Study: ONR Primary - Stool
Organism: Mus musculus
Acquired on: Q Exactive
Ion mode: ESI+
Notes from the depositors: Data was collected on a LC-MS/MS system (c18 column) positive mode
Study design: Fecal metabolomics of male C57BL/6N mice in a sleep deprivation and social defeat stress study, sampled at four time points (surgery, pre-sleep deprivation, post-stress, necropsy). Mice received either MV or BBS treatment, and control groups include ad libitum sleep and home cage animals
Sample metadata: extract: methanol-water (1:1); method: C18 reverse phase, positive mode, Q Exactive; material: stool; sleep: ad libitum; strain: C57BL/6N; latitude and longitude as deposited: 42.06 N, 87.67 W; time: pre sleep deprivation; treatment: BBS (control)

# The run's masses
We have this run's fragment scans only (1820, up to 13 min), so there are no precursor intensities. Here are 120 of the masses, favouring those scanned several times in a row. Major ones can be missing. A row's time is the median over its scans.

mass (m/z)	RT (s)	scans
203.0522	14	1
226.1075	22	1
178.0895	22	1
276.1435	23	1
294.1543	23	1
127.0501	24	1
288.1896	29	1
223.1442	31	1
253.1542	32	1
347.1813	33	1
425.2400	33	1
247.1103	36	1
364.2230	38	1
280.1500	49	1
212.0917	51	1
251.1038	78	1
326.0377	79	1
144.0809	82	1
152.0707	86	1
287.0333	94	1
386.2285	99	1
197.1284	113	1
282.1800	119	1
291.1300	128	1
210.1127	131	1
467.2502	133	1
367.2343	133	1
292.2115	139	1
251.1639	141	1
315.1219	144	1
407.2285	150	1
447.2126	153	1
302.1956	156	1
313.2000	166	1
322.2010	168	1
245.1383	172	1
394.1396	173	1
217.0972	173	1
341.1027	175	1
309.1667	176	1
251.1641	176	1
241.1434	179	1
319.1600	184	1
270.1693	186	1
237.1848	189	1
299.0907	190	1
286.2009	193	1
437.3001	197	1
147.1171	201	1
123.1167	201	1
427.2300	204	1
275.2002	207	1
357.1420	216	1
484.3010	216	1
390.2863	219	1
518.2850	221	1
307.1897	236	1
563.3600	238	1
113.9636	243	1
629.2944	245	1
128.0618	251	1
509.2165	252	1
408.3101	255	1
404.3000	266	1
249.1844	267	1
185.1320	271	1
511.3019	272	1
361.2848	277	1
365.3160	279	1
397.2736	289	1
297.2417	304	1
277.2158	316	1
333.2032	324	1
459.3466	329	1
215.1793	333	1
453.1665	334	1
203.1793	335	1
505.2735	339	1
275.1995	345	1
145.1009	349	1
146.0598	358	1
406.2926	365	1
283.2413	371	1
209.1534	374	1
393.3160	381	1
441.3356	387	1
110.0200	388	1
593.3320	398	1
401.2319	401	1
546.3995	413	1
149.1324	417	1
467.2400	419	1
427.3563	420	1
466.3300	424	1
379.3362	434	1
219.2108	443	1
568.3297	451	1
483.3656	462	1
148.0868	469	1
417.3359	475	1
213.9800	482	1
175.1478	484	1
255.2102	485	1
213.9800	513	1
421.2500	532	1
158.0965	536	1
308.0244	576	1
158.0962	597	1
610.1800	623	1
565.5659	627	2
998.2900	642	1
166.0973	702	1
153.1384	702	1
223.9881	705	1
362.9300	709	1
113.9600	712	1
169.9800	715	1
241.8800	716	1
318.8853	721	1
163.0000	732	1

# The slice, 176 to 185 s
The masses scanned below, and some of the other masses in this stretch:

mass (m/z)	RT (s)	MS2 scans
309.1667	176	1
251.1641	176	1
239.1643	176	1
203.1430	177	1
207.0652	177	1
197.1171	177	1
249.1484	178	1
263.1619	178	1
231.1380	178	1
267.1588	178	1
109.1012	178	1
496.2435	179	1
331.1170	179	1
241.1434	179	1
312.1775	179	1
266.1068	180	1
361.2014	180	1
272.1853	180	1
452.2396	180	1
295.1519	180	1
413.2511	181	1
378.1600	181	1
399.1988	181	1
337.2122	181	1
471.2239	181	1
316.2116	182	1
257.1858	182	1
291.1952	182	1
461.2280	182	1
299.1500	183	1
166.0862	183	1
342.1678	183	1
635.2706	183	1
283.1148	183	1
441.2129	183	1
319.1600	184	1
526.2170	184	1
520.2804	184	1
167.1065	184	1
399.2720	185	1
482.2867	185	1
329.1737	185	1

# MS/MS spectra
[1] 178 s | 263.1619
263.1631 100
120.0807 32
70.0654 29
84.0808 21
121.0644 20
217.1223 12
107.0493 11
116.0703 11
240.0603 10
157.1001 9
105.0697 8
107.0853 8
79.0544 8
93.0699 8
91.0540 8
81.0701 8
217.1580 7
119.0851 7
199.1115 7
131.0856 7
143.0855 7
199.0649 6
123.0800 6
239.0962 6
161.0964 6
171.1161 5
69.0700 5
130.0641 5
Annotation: Small ions: 171.1161 C13H15+, 119.0851 C9H11+, 107.0853 C8H11+, 93.0699 C7H9+, 84.0808 C5H10N+, 81.0701 C6H9+, 79.0544 C6H7+, 70.0654 C4H8N+, 69.0700 C5H9+. Often a marker: 84.0808 (lysine or pipecolate immonium), 70.0654 (proline immonium); isomers are possible.

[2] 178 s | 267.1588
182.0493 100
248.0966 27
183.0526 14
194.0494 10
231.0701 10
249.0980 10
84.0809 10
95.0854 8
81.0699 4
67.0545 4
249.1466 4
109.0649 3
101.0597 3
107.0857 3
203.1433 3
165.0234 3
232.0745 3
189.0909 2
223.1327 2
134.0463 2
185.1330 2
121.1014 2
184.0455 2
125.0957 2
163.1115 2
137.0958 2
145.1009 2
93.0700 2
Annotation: The ion is C15H23O4+. This scan alone may not settle the call. Much of the strong signal is not assigned to this ion.

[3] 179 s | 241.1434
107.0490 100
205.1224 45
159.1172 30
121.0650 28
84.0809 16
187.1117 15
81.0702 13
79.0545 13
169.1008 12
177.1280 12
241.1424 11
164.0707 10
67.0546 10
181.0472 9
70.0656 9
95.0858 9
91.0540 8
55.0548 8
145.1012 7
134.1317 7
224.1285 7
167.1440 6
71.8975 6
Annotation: Neutral losses: 2 H2O to 205.1224, 3 H2O to 187.1117, CH2O2 + H2O to 177.1280. Small ions: 121.0650 C8H9O+, 107.0490 C7H7O+, 95.0858 C7H11+, 91.0540 C7H7+, 84.0809 C5H10N+, 81.0702 C6H9+, 79.0545 C6H7+, 70.0656 C4H8N+, 67.0546 C5H7+, 55.0548 C4H7+. Often a marker: 84.0809 (lysine or pipecolate immonium); isomers are possible.

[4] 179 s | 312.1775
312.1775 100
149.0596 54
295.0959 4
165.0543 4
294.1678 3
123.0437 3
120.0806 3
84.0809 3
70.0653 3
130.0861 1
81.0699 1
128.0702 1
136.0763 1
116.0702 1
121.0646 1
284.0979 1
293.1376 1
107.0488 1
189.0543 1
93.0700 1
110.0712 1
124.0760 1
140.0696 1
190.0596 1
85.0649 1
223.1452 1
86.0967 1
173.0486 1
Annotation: Best ion formula, uncertain: C14H27NNaO5+. This ion alone may not settle the call.
Annotated peaks: m/z 70.0653 C4H8N+; m/z 84.0809 C5H10N+; m/z 120.0806 C8H10N+; m/z 123.0437 C7H7O2+; m/z 149.0596 C9H9O2+; m/z 165.0543 C9H9O3+; m/z 294.1678 C14H25NNaO4+ (loss of H2O); m/z 312.1775 C14H27NNaO5+ precursor

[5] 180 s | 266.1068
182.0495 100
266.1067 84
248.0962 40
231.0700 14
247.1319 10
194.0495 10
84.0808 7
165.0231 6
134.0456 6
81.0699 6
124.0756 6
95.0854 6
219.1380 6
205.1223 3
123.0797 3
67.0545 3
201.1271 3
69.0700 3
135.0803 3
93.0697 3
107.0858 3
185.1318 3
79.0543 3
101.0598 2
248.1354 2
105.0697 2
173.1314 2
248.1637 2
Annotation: [M+H]+ of C11H15N5OS; best candidate, uncertain: CSc1nc(NCC=C(C)CO)c2[nH]cnc2n1. Likely class: Imidazopyrimidines.
Ranked candidates for C11H15N5OS [M+H]+: CSc1nc(NCC=C(C)CO)c2[nH]cnc2n1 0.70; none of these 0.30
Annotated peaks: m/z 81.0699 C6H9+; m/z 84.0808 C5H10N+; m/z 95.0854 C7H11+; m/z 124.0756 C7H10NO+; m/z 134.0456 C5H4N5+; m/z 165.0231 C6H5N4S+; m/z 182.0495 C6H8N5S+ (loss of C5H8O); m/z 194.0495 C7H8N5S+ (loss of C4H8O); m/z 231.0700 C11H11N4S+ (loss of H2O + NH3); m/z 248.0962 C11H14N5S+ (loss of H2O); m/z 266.1067 C11H16N5OS+ precursor

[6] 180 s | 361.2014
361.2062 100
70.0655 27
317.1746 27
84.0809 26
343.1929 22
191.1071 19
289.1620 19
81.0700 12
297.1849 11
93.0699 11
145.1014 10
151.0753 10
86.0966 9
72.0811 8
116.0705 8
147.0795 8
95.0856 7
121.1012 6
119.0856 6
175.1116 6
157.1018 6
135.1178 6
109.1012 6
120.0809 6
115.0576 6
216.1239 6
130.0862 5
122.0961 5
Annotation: Neutral losses: CH2O2 + H2O to 297.1849. Small ions: 157.1018 C12H13+, 145.1014 C11H13+, 130.0862 C6H12NO2+, 122.0961 C8H12N+, 121.1012 C9H13+, 120.0809 C8H10N+, 119.0856 C9H11+, 116.0705 C5H10NO2+, 109.1012 C8H13+, 95.0856 C7H11+, 93.0699 C7H9+, 86.0966 C5H12N+, 84.0809 C5H10N+, 81.0700 C6H9+, 72.0811 C4H10N+, 70.0655 C4H8N+. Often a marker: 120.0809 (phenylalanine immonium), 86.0966 (leucine or isoleucine immonium), 84.0809 (lysine or pipecolate immonium); isomers are possible.

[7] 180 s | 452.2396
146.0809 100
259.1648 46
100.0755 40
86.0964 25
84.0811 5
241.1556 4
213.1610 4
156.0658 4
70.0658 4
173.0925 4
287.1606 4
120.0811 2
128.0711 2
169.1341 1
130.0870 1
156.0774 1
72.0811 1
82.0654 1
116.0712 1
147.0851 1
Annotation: C22H34N3O7+; most likely C22H33N3O7 as [M+H]+. No structure assigned. Likely class: Carboxylic acids and derivatives.
Annotated peaks: m/z 70.0658 C4H8N+; m/z 84.0811 C5H10N+; m/z 86.0964 C5H12N+; m/z 100.0755 C5H10NO+; m/z 146.0809 C6H12NO3+; m/z 156.0658 C7H10NO3+; m/z 241.1556 C12H21N2O3+; m/z 259.1648 C12H23N2O4+

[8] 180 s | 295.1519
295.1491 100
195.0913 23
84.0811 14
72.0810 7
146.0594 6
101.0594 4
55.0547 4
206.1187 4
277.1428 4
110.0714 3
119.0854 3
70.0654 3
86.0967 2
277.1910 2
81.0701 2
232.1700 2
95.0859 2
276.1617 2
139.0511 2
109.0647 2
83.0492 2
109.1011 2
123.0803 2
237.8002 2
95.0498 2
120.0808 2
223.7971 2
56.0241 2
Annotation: Neutral losses: H2O to 277.1428. Small ions: 123.0803 C8H11O+, 120.0808 C8H10N+, 119.0854 C9H11+, 109.1011 C8H13+, 109.0647 C7H9O+, 95.0859 C7H11+, 95.0498 C6H7O+, 86.0967 C5H12N+, 84.0811 C5H10N+, 83.0492 C5H7O+, 81.0701 C6H9+, 72.0810 C4H10N+, 70.0654 C4H8N+, 55.0547 C4H7+. Often a marker: 84.0811 (lysine or pipecolate immonium); isomers are possible.

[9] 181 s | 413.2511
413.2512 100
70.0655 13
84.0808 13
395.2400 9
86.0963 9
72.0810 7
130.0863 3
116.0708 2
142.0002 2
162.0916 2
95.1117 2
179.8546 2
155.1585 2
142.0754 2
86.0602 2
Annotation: Neutral losses: H2O to 395.2400. Small ions: 130.0863 C6H12NO2+, 116.0708 C5H10NO2+, 86.0963 C5H12N+, 86.0602 C4H8NO+, 84.0808 C5H10N+, 72.0810 C4H10N+, 70.0655 C4H8N+. Often a marker: 86.0963 (leucine or isoleucine immonium), 84.0808 (lysine or pipecolate immonium), 70.0655 (proline immonium); isomers are possible.

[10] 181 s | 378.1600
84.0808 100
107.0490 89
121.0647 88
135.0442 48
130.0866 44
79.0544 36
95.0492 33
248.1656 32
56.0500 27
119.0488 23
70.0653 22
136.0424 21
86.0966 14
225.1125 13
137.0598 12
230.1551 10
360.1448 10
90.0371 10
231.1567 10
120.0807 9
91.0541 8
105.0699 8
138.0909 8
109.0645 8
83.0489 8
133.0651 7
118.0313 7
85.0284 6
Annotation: Small ions: 130.0866 C6H12NO2+, 121.0647 C8H9O+, 120.0807 C8H10N+, 109.0645 C7H9O+, 107.0490 C7H7O+, 105.0699 C8H9+, 95.0492 C6H7O+, 91.0541 C7H7+, 86.0966 C5H12N+, 85.0284 C4H5O2+, 84.0808 C5H10N+, 79.0544 C6H7+, 70.0653 C4H8N+, 56.0500 C3H6N+. Often a marker: 84.0808 (lysine or pipecolate immonium), 70.0653 (proline immonium); isomers are possible.

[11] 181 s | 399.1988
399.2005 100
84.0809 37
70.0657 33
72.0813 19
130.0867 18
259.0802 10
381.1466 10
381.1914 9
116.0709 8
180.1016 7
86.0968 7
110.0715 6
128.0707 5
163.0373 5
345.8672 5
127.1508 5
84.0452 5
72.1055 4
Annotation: Small ions: 130.0867 C6H12NO2+, 128.0707 C6H10NO2+, 116.0709 C5H10NO2+, 86.0968 C5H12N+, 84.0809 C5H10N+, 72.0813 C4H10N+, 70.0657 C4H8N+. Often a marker: 86.0968 (leucine or isoleucine immonium), 84.0809 (lysine or pipecolate immonium), 70.0657 (proline immonium); isomers are possible.

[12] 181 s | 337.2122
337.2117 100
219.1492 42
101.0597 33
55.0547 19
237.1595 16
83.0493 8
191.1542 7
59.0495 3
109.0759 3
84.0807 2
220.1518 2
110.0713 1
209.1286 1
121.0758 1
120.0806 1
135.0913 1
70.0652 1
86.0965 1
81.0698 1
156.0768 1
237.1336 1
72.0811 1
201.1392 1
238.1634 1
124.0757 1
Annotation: Best ion formula, uncertain: C18H29N2O4+. This scan alone may not settle the call.
Annotated peaks: m/z 55.0547 C4H7+; m/z 59.0495 C3H7O+; m/z 83.0493 C5H7O+; m/z 84.0807 C5H10N+; m/z 101.0597 C5H9O2+; m/z 109.0759 C6H9N2+; m/z 191.1542 C12H19N2+; m/z 219.1492 C13H19N2O+; m/z 237.1595 C13H21N2O2+; m/z 337.2117 C18H29N2O4+ precursor

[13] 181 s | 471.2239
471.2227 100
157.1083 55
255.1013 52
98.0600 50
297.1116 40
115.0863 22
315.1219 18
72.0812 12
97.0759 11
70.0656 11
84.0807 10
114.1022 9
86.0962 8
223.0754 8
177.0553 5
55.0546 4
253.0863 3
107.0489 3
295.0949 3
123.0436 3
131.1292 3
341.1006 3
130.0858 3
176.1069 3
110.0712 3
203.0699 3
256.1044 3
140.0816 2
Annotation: Small ions: 157.1083 C6H13N4O+, 131.1292 C5H15N4+, 115.0863 C5H11N2O+, 114.1022 C5H12N3+, 110.0712 C5H8N3+, 107.0489 C7H7O+, 98.0600 C5H8NO+, 97.0759 C5H9N2+, 86.0962 C5H12N+, 84.0807 C5H10N+, 72.0812 C4H10N+, 70.0656 C4H8N+, 55.0546 C4H7+. Often a marker: 84.0807 (lysine or pipecolate immonium), 70.0656 (proline immonium); isomers are possible.

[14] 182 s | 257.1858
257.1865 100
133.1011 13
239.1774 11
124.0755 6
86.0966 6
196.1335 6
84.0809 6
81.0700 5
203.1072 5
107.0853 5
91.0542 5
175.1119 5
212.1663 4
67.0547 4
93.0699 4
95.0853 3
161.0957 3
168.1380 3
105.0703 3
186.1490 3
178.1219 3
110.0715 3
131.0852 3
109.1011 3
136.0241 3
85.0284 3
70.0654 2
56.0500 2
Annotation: Best ion formula, uncertain: C13H25N2O3+.
Annotated peaks: m/z 56.0500 C3H6N+; m/z 67.0547 C5H7+; m/z 70.0654 C4H8N+; m/z 81.0700 C6H9+; m/z 84.0809 C5H10N+; m/z 85.0284 C4H5O2+; m/z 86.0966 C5H12N+; m/z 91.0542 C7H7+; m/z 93.0699 C7H9+; m/z 95.0853 C7H11+; m/z 105.0703 C8H9+; m/z 107.0853 C8H11+; m/z 109.1011 C8H13+; m/z 124.0755 C7H10NO+; m/z 131.0852 C10H11+; m/z 133.1011 C10H13+; m/z 161.0957 C11H13O+; m/z 168.1380 C10H18NO+ (loss of C3H7NO2); m/z 175.1119 C12H15O+; m/z 178.1219 C11H16NO+; m/z 186.1490 C10H20NO2+ (loss of C3H5NO); m/z 196.1335 C11H18NO2+ (loss of C2H7NO); m/z 257.1865 C13H25N2O3+ precursor

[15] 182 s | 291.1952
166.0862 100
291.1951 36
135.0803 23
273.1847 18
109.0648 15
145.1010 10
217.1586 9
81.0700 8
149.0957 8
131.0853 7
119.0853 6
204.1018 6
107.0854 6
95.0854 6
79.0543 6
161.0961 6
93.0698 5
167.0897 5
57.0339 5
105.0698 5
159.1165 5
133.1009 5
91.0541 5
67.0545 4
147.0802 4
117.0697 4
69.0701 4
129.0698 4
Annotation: The ion is C18H27O3+. Much of the strong signal is not assigned to this ion.

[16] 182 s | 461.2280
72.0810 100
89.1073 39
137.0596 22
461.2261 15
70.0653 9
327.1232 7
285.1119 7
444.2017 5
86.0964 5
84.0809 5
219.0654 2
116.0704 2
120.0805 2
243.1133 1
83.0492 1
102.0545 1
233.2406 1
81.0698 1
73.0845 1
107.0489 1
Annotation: Best ion formula, uncertain: C24H33N2O7+. This ion alone may not settle the call.
Annotated peaks: m/z 70.0653 C4H8N+; m/z 72.0810 C4H10N+; m/z 84.0809 C5H10N+; m/z 86.0964 C5H12N+; m/z 89.1073 C4H13N2+; m/z 137.0596 C8H9O2+; m/z 285.1119 C17H17O4+; m/z 327.1232 C19H19O5+; m/z 444.2017 C24H30NO7+ (loss of NH3); m/z 461.2261 C24H33N2O7+ precursor

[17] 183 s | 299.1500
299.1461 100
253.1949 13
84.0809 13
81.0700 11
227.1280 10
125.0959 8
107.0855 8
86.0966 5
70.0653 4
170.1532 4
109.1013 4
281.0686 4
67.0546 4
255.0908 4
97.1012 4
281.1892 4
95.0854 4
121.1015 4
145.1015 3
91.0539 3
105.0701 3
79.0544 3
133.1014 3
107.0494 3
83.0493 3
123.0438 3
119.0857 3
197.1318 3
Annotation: Small ions: 145.1015 C11H13+, 133.1014 C10H13+, 125.0959 C8H13O+, 121.1015 C9H13+, 119.0857 C9H11+, 109.1013 C8H13+, 107.0855 C8H11+, 107.0494 C7H7O+, 105.0701 C8H9+, 97.1012 C7H13+, 95.0854 C7H11+, 91.0539 C7H7+, 86.0966 C5H12N+, 84.0809 C5H10N+, 83.0493 C5H7O+, 81.0700 C6H9+, 79.0544 C6H7+, 70.0653 C4H8N+, 67.0546 C5H7+. Often a marker: 91.0539 (benzyl or tropylium), 86.0966 (leucine or isoleucine immonium), 84.0809 (lysine or pipecolate immonium); isomers are possible.

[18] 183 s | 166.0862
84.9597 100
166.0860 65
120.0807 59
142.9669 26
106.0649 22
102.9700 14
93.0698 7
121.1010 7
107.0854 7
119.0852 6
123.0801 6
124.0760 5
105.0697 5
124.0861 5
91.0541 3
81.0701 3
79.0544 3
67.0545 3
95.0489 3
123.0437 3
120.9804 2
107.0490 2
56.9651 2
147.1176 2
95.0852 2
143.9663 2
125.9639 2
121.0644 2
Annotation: C9H12NO2+; most likely C9H11NO2 as [M+H]+. No structure assigned.

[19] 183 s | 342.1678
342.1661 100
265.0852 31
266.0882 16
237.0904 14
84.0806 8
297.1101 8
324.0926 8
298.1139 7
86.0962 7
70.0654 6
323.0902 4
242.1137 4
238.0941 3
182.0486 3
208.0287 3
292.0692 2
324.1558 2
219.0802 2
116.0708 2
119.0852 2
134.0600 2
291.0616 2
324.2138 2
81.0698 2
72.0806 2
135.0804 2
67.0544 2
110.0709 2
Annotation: Best ion formula, uncertain: C18H25NNaO4+. This scan alone may not settle the call.

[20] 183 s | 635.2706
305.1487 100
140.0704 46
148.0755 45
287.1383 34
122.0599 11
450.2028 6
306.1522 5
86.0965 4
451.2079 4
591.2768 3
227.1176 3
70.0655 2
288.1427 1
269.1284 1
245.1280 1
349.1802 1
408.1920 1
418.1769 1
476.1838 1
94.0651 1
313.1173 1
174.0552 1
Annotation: Small ions: 140.0704 C7H10NO2+, 122.0599 C7H8NO+.

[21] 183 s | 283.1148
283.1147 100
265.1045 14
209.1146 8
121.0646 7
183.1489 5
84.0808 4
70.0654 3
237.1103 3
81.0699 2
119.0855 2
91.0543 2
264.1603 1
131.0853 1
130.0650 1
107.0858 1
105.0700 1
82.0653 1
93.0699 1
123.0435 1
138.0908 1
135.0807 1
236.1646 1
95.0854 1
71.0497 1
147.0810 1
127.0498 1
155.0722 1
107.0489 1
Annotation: Candidate ion formulas, none certain: C10H15N6O4+ 0.82. Top candidate: [M+H]+ of C10H14N6O4. Under C10H15N6O4+: fragment formulas: 265.1045 C10H13N6O3+, 237.1103 C9H13N6O2+, 209.1146 C8H13N6O+, 127.0498 C5H7N2O2+, 84.0808 C5H10N+, 82.0653 C5H8N+, 81.0699 C6H9+, 71.0497 C4H7O+, 70.0654 C4H8N+. Neutral losses: H2O to 265.1045, CH2O2 to 237.1103, C2H2O3 to 209.1146.

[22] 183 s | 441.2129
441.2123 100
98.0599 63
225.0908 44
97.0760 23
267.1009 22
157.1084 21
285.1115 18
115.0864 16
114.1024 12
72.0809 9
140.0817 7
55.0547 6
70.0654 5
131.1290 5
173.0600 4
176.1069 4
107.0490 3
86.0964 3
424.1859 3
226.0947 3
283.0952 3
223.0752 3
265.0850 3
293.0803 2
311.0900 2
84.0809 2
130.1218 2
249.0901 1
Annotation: C23H29N4O5+; most likely C23H28N4O5 as [M+H]+. No structure assigned.
Ranked candidates for C23H28N4O5 [M+H]+: N=C(N)NCCCCNC(=O)C1c2cc(CCC(=O)O)ccc2OC1c1ccc(O)cc1 (in silico) 0.13; N=C(N)NCCCCNC(=O)C1C(c2ccc(O)cc2)C(C(=O)O)C1c1ccc(O)cc1 (in silico) 0.03; none of these 0.84
Annotated peaks: m/z 55.0547 C4H7+; m/z 70.0654 C4H8N+; m/z 72.0809 C4H10N+; m/z 86.0964 C5H12N+; m/z 97.0760 C5H9N2+; m/z 98.0599 C5H8NO+; m/z 107.0490 C7H7O+; m/z 114.1024 C5H12N3+; m/z 115.0864 C5H11N2O+; m/z 131.1290 C5H15N4+; m/z 140.0817 C6H10N3O+; m/z 157.1084 C6H13N4O+; m/z 173.0600 C11H9O2+; m/z 176.1069 C11H14NO+; m/z 223.0752 C15H11O2+; m/z 225.0908 C15H13O2+; m/z 265.0850 C17H13O3+; m/z 267.1009 C17H15O3+; m/z 285.1115 C17H17O4+; m/z 424.1859 C23H26N3O5+ (loss of NH3); m/z 441.2123 C23H29N4O5+ precursor

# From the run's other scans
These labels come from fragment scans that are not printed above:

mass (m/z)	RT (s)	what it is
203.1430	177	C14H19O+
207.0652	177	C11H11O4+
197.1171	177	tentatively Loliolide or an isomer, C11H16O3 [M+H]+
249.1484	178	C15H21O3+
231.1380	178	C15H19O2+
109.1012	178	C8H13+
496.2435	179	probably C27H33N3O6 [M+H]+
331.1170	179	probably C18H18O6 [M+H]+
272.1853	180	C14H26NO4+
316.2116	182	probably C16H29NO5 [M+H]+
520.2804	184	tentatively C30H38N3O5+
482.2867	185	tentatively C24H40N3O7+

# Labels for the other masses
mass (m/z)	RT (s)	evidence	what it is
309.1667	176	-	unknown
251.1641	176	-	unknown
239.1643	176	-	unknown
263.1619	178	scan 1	unknown
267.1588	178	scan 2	probably C15H23O4+ (the spectrum may be mixed)
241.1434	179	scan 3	unknown
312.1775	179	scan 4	tentatively C14H27NNaO5+
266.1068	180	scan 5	tentatively CSc1nc(NCC=C(C)CO)c2[nH]cnc2n1, C11H15N5OS [M+H]+
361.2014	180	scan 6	unknown
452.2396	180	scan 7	probably C22H33N3O7 [M+H]+
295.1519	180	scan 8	unknown
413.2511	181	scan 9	unknown
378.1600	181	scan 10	unknown
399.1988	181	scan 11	unknown
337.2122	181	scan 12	tentatively C18H29N2O4+
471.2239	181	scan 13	unknown
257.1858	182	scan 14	tentatively C13H25N2O3+
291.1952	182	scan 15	probably C18H27O3+ (the spectrum may be mixed)
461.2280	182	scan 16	tentatively C24H33N2O7+
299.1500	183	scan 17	unknown
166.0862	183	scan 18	probably C9H11NO2 [M+H]+
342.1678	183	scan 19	tentatively C18H25NNaO4+
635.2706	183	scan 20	unknown
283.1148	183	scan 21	unknown
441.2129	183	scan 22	probably C23H28N4O5 [M+H]+
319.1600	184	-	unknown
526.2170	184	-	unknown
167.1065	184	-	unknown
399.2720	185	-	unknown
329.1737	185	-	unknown